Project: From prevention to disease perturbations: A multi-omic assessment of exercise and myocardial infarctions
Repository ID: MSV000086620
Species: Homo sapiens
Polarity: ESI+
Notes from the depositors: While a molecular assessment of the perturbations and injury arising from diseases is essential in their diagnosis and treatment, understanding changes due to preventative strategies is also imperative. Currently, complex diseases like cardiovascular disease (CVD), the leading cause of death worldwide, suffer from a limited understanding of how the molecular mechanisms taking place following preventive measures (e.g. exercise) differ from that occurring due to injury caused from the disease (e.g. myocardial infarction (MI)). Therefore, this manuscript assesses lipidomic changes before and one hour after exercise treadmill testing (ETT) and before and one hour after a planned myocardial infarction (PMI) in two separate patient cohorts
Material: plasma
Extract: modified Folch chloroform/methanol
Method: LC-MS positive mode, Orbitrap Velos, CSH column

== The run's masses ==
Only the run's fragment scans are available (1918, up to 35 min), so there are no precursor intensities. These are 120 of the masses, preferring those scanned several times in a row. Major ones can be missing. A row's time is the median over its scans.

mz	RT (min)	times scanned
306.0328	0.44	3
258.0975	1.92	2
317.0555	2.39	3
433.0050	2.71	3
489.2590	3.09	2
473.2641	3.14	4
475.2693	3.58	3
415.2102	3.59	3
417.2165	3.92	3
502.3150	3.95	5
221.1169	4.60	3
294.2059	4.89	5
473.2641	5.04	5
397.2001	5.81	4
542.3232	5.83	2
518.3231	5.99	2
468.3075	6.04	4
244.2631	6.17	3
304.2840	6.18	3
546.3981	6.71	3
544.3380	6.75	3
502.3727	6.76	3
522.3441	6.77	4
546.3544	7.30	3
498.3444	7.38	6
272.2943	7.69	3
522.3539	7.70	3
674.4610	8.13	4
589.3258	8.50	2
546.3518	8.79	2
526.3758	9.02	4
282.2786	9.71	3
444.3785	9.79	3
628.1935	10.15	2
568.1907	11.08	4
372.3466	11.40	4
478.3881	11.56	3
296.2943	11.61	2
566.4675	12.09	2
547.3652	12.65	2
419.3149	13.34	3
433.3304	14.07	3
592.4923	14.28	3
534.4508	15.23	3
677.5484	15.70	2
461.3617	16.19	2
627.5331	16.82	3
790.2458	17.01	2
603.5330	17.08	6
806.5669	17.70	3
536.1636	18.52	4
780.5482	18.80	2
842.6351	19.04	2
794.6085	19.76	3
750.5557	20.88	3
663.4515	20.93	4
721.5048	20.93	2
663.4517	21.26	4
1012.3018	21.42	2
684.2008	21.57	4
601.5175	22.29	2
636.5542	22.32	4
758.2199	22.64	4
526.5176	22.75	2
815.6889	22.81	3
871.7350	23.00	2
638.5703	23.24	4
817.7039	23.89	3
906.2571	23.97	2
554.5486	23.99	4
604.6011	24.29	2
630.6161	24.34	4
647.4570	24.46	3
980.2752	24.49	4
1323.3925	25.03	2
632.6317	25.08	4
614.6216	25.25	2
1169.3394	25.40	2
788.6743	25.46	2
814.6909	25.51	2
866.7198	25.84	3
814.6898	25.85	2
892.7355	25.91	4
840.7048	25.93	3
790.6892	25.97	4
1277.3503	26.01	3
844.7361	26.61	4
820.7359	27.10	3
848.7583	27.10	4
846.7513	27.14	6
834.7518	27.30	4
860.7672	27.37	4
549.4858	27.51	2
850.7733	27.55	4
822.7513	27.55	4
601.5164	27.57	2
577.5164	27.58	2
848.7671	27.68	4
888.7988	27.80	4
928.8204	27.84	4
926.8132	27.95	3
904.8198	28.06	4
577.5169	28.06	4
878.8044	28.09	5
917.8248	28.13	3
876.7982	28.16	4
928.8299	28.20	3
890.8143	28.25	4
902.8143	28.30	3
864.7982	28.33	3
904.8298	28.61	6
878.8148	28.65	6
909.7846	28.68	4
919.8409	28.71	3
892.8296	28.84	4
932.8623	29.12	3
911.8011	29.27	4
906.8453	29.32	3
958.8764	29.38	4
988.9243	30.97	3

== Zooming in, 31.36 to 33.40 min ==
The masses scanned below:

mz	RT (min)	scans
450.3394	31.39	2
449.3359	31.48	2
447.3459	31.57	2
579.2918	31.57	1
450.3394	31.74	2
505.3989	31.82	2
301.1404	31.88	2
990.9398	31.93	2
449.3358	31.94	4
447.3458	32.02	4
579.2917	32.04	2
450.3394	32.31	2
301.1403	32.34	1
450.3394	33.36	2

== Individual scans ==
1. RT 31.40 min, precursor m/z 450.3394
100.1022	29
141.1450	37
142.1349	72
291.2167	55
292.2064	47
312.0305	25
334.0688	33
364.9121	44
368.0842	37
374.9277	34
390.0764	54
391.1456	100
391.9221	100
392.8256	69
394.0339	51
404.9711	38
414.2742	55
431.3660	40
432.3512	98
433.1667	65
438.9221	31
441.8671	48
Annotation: Tentative composition C26H45N2O4+. The selected precursor is its M+1 isotope peak.

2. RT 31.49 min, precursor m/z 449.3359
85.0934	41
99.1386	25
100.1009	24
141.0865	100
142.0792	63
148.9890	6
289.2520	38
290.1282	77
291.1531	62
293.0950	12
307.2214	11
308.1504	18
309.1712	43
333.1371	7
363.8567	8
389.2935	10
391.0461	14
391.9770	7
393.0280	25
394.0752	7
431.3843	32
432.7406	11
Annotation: Tentative composition C26H45N2O4+. This scan alone may not settle the call. Much of the strong signal is not assigned to this ion.

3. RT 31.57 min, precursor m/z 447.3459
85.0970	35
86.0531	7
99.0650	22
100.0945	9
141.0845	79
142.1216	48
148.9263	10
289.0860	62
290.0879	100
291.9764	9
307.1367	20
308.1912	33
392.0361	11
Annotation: Tentative composition C28H47O4+. This scan alone may not settle the call. Much of the strong signal is not assigned to this ion.

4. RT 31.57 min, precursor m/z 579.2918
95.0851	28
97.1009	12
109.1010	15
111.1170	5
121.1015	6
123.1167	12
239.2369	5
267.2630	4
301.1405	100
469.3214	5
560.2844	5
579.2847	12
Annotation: Tentative composition C32H44NaO8+. Estimated probability 0.59.
Peak assignments: 301.1405 C16H22NaO4+; 239.2369 C16H31O+; 123.1167 C9H15+; 121.1015 C9H13+; 111.1170 C8H15+; 109.1010 C8H13+; 97.1009 C7H13+; 95.0851 C7H11+

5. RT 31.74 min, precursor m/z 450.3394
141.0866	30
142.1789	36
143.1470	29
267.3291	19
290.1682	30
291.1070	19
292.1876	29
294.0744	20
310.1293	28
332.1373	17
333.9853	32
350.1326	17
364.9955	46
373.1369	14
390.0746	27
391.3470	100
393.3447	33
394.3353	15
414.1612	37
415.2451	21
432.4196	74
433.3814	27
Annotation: Tentative composition C26H45N2O4+. The selected precursor is its M+1 isotope peak.

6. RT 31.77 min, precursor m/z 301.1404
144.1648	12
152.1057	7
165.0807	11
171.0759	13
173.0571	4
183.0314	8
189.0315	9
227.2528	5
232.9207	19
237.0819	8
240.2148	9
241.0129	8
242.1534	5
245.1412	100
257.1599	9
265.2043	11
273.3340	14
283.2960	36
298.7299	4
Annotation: Tentative composition C16H22NaO4+. This scan alone may not settle the call.

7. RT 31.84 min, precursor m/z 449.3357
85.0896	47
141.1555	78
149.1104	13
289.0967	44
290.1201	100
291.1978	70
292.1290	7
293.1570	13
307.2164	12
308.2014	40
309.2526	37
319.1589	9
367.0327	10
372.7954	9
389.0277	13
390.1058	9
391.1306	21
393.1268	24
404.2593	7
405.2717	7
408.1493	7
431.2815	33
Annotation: Tentative composition C26H45N2O4+. This scan alone may not settle the call. Much of the strong signal is not assigned to this ion.

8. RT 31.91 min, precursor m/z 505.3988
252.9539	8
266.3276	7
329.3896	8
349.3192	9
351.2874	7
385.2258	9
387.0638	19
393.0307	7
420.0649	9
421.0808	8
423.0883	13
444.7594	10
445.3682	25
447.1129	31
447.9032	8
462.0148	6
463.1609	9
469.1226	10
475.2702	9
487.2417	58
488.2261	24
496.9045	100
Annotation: Tentative composition C30H53N2O4+. This scan alone may not settle the call. Much of the strong signal is not assigned to this ion.

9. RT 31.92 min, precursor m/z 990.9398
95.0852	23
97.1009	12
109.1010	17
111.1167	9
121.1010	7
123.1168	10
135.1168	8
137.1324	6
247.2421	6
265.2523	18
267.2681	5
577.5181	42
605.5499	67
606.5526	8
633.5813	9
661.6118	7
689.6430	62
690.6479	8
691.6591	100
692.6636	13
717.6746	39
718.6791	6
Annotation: [M+NH4]+ of TG 60:1, C63H120O6 (rule-based lipid annotation).
Peak assignments: 717.6746 C47H89O4+; 691.6591 C45H87O4+; 689.6430 C45H85O4+; 661.6118 C43H81O4+; 633.5813 C41H77O4+; 605.5499 C39H73O4+; 577.5181 C37H69O4+; 267.2681 C18H35O+; 265.2523 C18H33O+; 247.2421 C18H31+; 137.1324 C10H17+; 135.1168 C10H15+; 123.1168 C9H15+; 121.1010 C9H13+; 111.1167 C8H15+; 109.1010 C8H13+; 97.1009 C7H13+; 95.0852 C7H11+

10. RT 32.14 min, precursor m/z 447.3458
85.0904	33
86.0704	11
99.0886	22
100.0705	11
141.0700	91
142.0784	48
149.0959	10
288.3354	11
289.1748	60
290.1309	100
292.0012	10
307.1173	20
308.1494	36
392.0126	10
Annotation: Tentative composition C28H47O4+. Much of the strong signal is not assigned to this ion.

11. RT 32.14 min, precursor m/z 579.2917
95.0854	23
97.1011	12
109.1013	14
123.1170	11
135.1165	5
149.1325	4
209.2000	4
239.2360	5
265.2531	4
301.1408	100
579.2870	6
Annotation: Tentative composition C32H44NaO8+. Estimated probability 0.59.
Peak assignments: 579.2870 precursor; 301.1408 C16H22NaO4+; 265.2531 C18H33O+; 239.2360 C16H31O+; 149.1325 C11H17+; 135.1165 C10H15+; 123.1170 C9H15+; 109.1013 C8H13+; 97.1011 C7H13+; 95.0854 C7H11+

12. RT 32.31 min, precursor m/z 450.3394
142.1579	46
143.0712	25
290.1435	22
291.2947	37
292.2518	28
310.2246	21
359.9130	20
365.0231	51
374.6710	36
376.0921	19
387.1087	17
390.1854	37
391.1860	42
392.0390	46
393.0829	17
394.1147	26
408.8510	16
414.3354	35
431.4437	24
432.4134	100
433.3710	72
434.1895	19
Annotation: Tentative composition C26H45N2O4+. The selected precursor is its M+1 isotope peak.

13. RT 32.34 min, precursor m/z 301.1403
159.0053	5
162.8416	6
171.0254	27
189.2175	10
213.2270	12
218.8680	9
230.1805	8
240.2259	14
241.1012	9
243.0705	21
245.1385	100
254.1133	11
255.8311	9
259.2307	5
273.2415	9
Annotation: Tentative composition C16H22NaO4+. This scan alone may not settle the call.

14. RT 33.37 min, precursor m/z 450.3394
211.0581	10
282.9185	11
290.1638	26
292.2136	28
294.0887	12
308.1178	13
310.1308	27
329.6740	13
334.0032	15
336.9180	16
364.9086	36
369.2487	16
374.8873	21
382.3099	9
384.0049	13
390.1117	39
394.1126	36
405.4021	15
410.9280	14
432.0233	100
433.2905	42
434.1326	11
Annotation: Tentative composition C26H45N2O4+. The selected precursor is its M+1 isotope peak.

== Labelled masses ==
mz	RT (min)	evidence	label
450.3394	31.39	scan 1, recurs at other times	perhaps an isotope peak of C26H45N2O4+ (perhaps background, or a peak's tail)
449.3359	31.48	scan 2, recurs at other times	tentatively C26H45N2O4+ (the spectrum may be mixed) (perhaps background, or a peak's tail)
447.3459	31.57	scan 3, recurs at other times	tentatively C28H47O4+ (the spectrum may be mixed) (perhaps background, or a peak's tail)
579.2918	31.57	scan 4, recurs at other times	tentatively C32H44NaO8+ (perhaps background, or a peak's tail)
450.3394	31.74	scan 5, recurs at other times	perhaps an isotope peak of C26H45N2O4+ (perhaps background, or a peak's tail)
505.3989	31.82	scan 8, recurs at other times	tentatively C30H53N2O4+ (the spectrum may be mixed) (perhaps background, or a peak's tail)
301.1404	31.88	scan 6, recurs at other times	tentatively C16H22NaO4+ (perhaps background, or a peak's tail)
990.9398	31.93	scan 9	TG 60:1, C63H120O6 [M+NH4]+
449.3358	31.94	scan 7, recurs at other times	tentatively C26H45N2O4+ (the spectrum may be mixed) (perhaps background, or a peak's tail)
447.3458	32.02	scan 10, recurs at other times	tentatively C28H47O4+ (the spectrum may be mixed) (perhaps background, or a peak's tail)
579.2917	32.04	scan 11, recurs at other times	tentatively C32H44NaO8+ (perhaps background, or a peak's tail)
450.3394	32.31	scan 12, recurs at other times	perhaps an isotope peak of C26H45N2O4+ (perhaps background, or a peak's tail)
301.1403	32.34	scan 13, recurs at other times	tentatively C16H22NaO4+ (perhaps background, or a peak's tail)
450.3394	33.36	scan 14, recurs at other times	perhaps an isotope peak of C26H45N2O4+ (perhaps background, or a peak's tail)